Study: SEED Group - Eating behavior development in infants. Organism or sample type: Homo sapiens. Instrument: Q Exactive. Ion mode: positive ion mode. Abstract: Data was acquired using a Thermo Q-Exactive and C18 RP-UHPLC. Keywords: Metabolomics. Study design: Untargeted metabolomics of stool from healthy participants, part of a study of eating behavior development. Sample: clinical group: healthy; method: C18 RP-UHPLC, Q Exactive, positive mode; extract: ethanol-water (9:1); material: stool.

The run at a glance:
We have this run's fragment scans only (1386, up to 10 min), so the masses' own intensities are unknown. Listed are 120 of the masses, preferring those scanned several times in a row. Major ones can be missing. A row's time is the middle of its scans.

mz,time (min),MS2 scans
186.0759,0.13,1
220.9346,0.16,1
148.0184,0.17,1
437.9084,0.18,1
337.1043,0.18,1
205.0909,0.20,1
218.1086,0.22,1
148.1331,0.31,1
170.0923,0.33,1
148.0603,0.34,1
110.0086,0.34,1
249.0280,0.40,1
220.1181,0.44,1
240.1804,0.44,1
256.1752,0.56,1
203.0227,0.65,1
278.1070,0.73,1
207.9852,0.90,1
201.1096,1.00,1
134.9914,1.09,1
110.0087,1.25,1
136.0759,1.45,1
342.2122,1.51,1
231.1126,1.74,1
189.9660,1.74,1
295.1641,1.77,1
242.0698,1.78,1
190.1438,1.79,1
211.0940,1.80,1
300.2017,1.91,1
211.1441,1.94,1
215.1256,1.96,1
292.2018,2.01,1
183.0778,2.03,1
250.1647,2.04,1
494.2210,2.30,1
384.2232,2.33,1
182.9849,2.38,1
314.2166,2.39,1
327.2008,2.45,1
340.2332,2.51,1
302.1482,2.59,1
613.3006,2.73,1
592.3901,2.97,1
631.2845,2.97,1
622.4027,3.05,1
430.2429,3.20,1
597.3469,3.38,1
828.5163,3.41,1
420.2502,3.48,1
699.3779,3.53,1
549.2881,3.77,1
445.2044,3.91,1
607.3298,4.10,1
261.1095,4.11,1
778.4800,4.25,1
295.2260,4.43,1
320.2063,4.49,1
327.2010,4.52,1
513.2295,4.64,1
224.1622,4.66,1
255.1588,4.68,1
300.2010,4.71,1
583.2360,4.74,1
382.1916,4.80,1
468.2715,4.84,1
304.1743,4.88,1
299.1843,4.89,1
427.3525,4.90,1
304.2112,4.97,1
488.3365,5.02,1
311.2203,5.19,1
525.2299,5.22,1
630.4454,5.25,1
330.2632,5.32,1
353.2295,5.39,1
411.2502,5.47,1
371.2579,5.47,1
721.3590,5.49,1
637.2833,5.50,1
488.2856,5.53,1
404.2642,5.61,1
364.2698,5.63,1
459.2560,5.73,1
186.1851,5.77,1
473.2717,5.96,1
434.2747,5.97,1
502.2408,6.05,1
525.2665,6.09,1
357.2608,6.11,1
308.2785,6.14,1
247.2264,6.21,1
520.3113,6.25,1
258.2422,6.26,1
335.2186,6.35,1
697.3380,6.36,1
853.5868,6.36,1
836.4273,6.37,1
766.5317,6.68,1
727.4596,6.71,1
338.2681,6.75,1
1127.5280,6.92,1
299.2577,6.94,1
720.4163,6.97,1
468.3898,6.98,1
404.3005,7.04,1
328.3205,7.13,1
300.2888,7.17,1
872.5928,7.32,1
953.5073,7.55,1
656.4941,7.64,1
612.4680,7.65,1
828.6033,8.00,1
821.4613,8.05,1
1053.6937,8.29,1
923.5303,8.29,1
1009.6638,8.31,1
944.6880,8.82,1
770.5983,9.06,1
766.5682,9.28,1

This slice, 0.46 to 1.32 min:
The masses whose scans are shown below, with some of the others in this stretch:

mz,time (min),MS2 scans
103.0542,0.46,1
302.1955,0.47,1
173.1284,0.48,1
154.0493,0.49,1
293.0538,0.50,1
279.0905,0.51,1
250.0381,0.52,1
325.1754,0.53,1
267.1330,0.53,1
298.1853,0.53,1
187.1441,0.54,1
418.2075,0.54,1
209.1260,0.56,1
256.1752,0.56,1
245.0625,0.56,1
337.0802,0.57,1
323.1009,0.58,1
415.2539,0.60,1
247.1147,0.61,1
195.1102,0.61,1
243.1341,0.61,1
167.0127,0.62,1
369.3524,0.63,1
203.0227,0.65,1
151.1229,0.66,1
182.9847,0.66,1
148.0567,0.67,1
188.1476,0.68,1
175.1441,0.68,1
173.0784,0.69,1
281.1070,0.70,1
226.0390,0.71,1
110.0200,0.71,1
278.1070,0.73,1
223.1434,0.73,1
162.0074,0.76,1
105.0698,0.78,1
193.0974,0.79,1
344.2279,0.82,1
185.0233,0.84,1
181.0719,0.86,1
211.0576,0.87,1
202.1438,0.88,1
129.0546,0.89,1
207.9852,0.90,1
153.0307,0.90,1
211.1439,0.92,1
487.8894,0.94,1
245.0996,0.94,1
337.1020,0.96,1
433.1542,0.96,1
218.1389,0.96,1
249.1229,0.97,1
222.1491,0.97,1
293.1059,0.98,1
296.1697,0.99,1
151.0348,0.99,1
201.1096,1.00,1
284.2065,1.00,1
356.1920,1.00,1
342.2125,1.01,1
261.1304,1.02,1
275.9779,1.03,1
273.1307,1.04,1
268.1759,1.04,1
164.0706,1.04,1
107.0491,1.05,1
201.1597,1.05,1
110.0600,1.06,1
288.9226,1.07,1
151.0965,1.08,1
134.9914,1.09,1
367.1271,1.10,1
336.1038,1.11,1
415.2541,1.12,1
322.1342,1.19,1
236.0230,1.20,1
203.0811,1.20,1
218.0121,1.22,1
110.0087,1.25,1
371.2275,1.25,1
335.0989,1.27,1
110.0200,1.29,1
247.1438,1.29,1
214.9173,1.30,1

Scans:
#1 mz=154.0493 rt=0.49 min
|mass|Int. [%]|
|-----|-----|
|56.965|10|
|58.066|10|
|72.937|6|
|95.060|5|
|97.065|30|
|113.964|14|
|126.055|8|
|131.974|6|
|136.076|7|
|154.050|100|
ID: Best ion formula, uncertain: C7H8NO3+.

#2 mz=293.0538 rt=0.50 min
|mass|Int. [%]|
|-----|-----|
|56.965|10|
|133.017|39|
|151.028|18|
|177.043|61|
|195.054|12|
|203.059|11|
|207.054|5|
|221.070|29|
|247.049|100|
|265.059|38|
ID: Likely calcium adduct ion: CaC9H17O8+. Confidence 0.74.

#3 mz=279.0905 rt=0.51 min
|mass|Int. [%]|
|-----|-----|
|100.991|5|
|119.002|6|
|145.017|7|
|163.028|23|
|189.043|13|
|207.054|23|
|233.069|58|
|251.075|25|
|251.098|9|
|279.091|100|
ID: No confident match or formula.

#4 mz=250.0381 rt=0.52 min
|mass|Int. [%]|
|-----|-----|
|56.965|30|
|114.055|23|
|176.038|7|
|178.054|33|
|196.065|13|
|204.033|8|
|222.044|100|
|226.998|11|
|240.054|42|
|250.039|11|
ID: Likely calcium adduct ion: CaC10H12NO4+. Confidence 0.94.

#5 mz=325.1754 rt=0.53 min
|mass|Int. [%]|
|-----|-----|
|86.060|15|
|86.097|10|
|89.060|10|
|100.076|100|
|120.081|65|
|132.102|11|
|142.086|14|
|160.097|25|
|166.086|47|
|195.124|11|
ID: C16H25N2O5+; most likely C16H24N2O5 as [M+H]+. No structure assigned. A better scan would help confirm this. Confidence 0.75.
Annotated peaks:
86.060 C4H8NO+
86.097 C5H12N+
89.060 C4H9O2+
100.076 C5H10NO+
120.081 C8H10N+
132.102 C6H14NO2+
142.086 C7H12NO2+
160.097 C7H14NO3+
166.086 C9H12NO2+

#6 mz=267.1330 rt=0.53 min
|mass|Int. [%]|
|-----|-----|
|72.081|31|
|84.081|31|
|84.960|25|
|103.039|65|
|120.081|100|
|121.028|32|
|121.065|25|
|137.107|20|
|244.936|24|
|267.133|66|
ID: [M+H]+ of C13H18N2O4; a weak lead is H-Thr-Phe-OH, CC(O)C(N)C(=O)NC(Cc1ccccc1)C(=O)O or something close to it. A better scan would help confirm this. Confidence 0.52.
Annotated peaks:
72.081 C4H10N+
84.081 C5H10N+
103.039 C4H7O3+
120.081 C8H10N+
121.028 C7H5O2+
121.065 C8H9O+
137.107 C8H13N2+
267.133 C13H19N2O4+ precursor

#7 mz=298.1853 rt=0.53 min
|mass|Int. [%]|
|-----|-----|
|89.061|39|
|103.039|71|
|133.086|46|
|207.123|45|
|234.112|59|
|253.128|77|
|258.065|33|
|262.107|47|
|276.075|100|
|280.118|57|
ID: Composition C12H28NO7+; not identified further. A better scan would help confirm this.

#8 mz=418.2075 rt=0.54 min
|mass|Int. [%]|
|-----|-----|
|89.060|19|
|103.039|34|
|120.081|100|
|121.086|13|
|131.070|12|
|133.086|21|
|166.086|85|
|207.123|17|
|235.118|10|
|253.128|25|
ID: Ranked ion formulas (unconfirmed): C19H32NO9+, score 0.80. If right, neutral C19H28O9, [M+NH4]+. If C19H32NO9+: fragment formulas: 253.128 C10H21O7+, 235.118 C10H19O6+, 207.123 C9H19O5+, 166.086 C9H12NO2+, 131.070 C6H11O3+, 103.039 C4H7O3+, 89.060 C4H9O2+.

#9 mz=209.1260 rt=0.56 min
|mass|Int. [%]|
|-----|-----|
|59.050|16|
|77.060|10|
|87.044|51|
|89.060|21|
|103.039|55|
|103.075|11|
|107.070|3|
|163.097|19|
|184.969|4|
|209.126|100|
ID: Best ion formula, uncertain: C9H18N2NaO2+. Confidence 0.59.
Annotated peaks:
59.050 C3H7O+
77.060 C3H9O2+
87.044 C4H7O2+
103.075 C5H11O2+
209.126 C9H18N2NaO2+ precursor

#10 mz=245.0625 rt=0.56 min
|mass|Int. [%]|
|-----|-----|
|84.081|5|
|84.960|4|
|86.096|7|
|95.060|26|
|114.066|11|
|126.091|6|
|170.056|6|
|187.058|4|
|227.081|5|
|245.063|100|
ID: Small ions: 114.066 C4H8N3O+.

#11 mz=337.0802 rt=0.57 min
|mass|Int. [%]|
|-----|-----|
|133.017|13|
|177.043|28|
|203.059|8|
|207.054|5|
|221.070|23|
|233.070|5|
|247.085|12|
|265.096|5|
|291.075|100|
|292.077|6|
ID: Reads as metal adduct ion. Confidence 0.57.

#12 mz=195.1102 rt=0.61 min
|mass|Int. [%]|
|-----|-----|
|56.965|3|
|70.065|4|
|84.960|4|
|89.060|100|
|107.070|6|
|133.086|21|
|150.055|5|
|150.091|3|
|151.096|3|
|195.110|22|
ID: Ranked ion formulas (unconfirmed): C8H16N2NaO2+, score 0.09. Small ions: 89.060 C4H9O2+.

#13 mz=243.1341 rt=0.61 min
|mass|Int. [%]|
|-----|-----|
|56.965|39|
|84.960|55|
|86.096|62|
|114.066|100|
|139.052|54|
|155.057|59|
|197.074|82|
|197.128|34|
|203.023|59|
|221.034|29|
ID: Best ion formula, uncertain: C11H19N2O4+. A better scan would help confirm this.

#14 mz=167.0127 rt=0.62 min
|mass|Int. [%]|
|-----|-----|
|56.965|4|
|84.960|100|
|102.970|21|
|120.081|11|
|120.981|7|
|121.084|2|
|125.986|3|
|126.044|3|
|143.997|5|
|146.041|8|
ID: Likely calcium adduct ion: CaC5H7N2O2+. Confidence 0.86.

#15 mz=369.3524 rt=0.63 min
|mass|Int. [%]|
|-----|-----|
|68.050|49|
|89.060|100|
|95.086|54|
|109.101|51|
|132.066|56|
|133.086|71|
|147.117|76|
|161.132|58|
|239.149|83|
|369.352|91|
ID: Small ions: 161.132 C12H17+, 147.117 C11H15+, 132.066 C5H10NO3+, 109.101 C8H13+, 95.086 C7H11+, 89.060 C4H9O2+, 68.050 C4H6N+.

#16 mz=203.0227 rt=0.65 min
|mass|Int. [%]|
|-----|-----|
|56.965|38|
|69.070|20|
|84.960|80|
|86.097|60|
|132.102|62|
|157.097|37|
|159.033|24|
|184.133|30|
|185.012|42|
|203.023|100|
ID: Likely calcium adduct ion: CaC6H11O5+. Confidence 0.56.

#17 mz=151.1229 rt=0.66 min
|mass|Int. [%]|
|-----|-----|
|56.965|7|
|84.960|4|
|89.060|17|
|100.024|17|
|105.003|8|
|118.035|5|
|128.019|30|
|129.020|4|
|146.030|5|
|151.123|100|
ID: Best ion formula, uncertain: C9H15N2+. A better scan would help confirm this.

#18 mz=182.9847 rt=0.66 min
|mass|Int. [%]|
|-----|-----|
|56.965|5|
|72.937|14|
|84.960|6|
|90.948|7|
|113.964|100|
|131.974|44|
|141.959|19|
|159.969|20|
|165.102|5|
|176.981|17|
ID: Reads as inorganic or metal-containing ion. Confidence 0.80.

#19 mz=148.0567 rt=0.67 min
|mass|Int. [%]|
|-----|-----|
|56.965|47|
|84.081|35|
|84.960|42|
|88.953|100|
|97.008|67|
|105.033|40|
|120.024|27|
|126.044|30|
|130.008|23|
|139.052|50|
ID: No annotation.

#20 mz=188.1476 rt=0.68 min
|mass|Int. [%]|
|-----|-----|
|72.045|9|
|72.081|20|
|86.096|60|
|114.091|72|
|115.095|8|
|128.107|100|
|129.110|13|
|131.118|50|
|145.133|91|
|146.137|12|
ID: C9H19N2O2+; most likely C9H18N2O2 as [M+H]+. No structure assigned. Confidence 0.90. Class: Carboxylic acids and derivatives. What was isolated is the M+1 isotope of that ion.

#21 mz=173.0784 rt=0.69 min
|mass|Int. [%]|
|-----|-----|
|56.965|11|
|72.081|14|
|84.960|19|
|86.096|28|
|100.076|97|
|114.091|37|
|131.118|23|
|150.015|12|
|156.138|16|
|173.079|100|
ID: Not annotated.

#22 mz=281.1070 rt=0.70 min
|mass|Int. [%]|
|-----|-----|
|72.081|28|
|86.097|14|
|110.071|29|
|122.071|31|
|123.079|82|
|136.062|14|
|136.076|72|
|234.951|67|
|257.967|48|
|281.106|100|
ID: [M+H]+ of C12H16N4O2S, probably Cc1ncc(Cn2c(C)c(CCO)sc2=O)c(N)n1. Confidence 0.71.
Annotated peaks:
72.081 C4H10N+
86.097 C5H12N+
110.071 C5H8N3+ (piece *c1cnc(C)nc1N)
122.071 C6H8N3+ (piece *Cc1cnc(C)nc1N)
123.079 C6H9N3+•
136.076 C8H10NO+
281.106 C12H17N4O2S+ precursor
Candidates for C12H16N4O2S [M+H]+, with the chance of each:
Cc1ncc(Cn2c(C)c(CCO)sc2=O)c(N)n1 (71%)
not listed (29%)

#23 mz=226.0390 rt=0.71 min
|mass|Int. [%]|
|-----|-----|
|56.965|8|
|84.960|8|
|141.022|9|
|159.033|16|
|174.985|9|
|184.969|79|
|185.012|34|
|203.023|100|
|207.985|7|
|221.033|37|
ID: Reads as metal adduct ion. Confidence 0.54.

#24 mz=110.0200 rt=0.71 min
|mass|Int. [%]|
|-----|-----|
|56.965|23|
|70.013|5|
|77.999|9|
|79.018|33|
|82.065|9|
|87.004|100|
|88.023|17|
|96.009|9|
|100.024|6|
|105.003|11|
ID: Reads as inorganic or metal-containing ion. A better scan would help confirm this. Confidence 0.89.

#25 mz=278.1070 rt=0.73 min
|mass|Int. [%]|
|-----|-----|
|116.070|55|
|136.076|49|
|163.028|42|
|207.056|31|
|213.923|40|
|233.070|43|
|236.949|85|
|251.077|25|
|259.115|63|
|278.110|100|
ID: Small ions: 116.070 C5H10NO2+.

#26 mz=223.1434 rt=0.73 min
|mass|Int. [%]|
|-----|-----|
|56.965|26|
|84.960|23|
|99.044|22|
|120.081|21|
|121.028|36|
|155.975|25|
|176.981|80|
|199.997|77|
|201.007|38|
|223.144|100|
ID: Best ion formula, uncertain: C12H19N2O2+. A better scan would help confirm this. Much of the strong signal is not assigned to this ion.

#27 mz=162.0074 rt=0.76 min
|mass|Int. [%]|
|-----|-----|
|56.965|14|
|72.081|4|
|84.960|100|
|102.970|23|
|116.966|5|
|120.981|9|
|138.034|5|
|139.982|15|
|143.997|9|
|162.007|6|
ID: Reads as metal adduct ion. Confidence 0.64.

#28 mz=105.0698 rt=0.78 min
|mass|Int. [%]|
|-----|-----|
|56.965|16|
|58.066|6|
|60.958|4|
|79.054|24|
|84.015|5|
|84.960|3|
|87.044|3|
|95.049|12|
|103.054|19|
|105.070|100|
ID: Composition C8H9+; not identified further.

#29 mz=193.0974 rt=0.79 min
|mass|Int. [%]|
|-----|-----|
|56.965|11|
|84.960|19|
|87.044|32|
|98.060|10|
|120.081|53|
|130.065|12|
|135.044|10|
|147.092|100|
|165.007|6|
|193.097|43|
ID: C10H13N2O2+; most likely C10H12N2O2 as [M+H]+. No structure assigned. Confidence 0.78.
Annotated peaks:
87.044 C4H7O2+
98.060 C5H8NO+ (C5H5NO lost)
120.081 C8H10N+ (C2H3NO2 lost)
130.065 C9H8N+ (CH5NO2 lost)
135.044 C8H7O2+ (C2H6N2 lost)
147.092 C9H11N2+ (CH2O2 lost)
193.097 C10H13N2O2+ precursor

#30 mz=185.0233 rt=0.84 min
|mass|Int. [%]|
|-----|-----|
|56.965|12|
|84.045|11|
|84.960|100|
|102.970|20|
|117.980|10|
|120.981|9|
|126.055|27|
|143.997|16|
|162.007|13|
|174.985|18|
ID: Likely calcium adduct ion: CaC5H9N2O3+. A better scan would help confirm this. Confidence 0.91.

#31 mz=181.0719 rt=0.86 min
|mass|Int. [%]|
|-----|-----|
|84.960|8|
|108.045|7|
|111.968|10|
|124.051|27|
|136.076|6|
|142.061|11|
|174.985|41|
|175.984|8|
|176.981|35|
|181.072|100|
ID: C7H9N4O2+; most likely C7H8N4O2 as [M+H]+. No structure assigned.

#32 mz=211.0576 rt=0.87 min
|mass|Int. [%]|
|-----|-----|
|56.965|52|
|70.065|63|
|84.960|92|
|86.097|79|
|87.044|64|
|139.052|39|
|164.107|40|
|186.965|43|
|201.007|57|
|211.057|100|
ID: Small ions: 87.044 C4H7O2+.

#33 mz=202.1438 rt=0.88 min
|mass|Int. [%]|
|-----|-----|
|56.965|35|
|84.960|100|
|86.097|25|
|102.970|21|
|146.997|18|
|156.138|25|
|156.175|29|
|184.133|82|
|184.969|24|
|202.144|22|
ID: C10H20NO3+; most likely C10H19NO3 as [M+H]+. No structure assigned. Much of the strong signal is not assigned to this ion.

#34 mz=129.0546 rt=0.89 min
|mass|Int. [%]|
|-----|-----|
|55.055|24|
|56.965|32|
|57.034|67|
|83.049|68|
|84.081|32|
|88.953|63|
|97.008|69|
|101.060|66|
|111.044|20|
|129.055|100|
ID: Precursor loses H2O to 111.044, CO to 101.060, CH2O2 to 83.049, C2H2O3 to 55.055. Small ions: 111.044 C6H7O2+, 101.060 C5H9O2+, 83.049 C5H7O+, 57.034 C3H5O+, 55.055 C4H7+.

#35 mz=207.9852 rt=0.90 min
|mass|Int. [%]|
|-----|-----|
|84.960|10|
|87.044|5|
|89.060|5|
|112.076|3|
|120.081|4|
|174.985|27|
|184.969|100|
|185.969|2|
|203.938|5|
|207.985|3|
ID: Reads as inorganic or metal-containing ion. Confidence 0.80.

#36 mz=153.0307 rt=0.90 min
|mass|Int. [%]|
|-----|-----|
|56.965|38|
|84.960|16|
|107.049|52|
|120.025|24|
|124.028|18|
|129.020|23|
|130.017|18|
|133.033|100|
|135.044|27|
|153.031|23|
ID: No annotation.

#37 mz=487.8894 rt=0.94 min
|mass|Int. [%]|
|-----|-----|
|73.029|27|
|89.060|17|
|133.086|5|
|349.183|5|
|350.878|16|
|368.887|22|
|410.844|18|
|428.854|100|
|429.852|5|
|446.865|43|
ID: Reads as inorganic or metal-containing ion. Confidence 0.80.

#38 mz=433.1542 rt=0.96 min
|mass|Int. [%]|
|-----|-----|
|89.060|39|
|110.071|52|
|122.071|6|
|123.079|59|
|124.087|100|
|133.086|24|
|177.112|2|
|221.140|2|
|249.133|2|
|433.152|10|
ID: Ranked ion formulas (unconfirmed): C20H25N4O5S+, score 0.22. Small ions: 110.071 C5H8N3+, 89.060 C4H9O2+.

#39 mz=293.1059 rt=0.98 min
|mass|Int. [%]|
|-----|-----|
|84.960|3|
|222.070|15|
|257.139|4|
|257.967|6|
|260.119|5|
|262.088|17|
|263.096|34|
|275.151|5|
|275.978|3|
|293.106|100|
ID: Precursor loses CH2O to 263.096.

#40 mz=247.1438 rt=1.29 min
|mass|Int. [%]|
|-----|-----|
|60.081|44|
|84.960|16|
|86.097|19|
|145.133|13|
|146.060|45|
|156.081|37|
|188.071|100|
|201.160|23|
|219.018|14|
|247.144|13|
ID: Composition C14H19N2O2+; not identified further. Confidence 0.99.
Annotated peaks:
60.081 C3H10N+
86.097 C5H12N+
146.060 C9H8NO+
156.081 C11H10N+ (C3H9NO2 lost)
188.071 C11H10NO2+ (C3H9N lost)
247.144 C14H19N2O2+ precursor

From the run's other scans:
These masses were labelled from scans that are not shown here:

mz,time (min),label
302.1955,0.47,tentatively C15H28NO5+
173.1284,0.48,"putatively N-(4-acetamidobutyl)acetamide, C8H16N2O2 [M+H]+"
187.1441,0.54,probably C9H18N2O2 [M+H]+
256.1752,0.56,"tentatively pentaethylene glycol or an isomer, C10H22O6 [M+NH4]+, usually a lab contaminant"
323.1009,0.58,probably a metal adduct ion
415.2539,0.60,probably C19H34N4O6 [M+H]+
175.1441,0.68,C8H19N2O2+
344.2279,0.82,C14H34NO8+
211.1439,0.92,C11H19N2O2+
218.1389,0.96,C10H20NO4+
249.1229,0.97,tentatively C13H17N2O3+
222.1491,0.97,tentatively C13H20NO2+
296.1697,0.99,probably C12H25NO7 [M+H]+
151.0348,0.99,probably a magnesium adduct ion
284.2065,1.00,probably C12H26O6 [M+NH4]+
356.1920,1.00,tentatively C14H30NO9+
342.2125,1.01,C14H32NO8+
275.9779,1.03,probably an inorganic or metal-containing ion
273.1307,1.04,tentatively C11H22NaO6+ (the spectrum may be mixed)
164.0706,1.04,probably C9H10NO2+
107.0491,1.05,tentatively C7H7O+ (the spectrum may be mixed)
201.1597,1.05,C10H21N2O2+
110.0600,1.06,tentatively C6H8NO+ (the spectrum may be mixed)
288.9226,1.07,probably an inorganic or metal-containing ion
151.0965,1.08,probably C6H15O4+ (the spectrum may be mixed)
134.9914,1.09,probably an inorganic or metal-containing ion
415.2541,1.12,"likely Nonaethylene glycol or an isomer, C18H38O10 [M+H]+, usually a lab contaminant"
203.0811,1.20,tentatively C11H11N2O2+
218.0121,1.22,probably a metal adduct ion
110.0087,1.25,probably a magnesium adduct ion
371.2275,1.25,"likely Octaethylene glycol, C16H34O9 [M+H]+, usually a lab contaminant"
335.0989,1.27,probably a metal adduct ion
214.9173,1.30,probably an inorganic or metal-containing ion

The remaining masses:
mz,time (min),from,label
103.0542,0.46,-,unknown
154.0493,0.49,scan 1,tentatively C7H8NO3+
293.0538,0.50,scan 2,probably a calcium adduct ion
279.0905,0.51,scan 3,unknown
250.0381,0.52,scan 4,probably a calcium adduct ion
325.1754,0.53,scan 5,probably C16H24N2O5 [M+H]+
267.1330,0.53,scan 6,"tentatively H-Thr-Phe-OH or an isomer, C13H18N2O4 [M+H]+"
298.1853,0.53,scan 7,probably C12H28NO7+
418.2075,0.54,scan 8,unknown
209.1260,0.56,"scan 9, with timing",probably [M+Na]+ of the molecule that gives 187.1441 (C9H18N2O2)
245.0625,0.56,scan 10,unknown
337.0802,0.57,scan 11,probably a metal adduct ion
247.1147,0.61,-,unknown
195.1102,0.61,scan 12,unknown
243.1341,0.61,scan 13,tentatively C11H19N2O4+
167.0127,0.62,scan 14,probably a calcium adduct ion
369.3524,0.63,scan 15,unknown
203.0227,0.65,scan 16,probably a calcium adduct ion
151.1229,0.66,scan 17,tentatively C9H15N2+
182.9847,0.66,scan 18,probably an inorganic or metal-containing ion
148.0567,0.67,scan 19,unknown
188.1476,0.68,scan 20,perhaps an isotope peak of C9H19N2O2+
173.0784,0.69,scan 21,unknown
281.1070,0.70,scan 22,"likely Cc1ncc(Cn2c(C)c(CCO)sc2=O)c(N)n1, C12H16N4O2S [M+H]+"
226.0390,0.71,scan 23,probably a metal adduct ion
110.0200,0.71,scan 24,probably an inorganic or metal-containing ion
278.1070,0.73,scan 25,unknown
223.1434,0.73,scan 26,tentatively C12H19N2O2+ (the spectrum may be mixed)
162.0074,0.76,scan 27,probably a metal adduct ion
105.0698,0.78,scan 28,probably C8H9+
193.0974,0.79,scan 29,probably C10H12N2O2 [M+H]+
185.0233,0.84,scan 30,probably a calcium adduct ion
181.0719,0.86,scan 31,probably C7H8N4O2 [M+H]+
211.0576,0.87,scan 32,unknown
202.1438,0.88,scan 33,probably C10H19NO3 [M+H]+ (the spectrum may be mixed)
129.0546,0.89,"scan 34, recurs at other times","unknown (perhaps background, or a peak's tail)"
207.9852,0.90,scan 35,probably an inorganic or metal-containing ion
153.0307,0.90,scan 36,unknown
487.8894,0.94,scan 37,probably an inorganic or metal-containing ion
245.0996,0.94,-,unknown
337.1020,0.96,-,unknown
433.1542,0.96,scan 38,unknown
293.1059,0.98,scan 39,unknown
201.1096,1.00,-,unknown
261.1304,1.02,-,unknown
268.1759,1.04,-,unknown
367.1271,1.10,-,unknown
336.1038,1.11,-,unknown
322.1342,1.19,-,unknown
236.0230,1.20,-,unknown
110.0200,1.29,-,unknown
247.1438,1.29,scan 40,C14H19N2O2+

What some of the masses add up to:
- At 0.54 min, 2 masses probably come from one molecule, C9H18N2O2: 187.1441 [M+H]+ and 209.1260 [M+Na]+.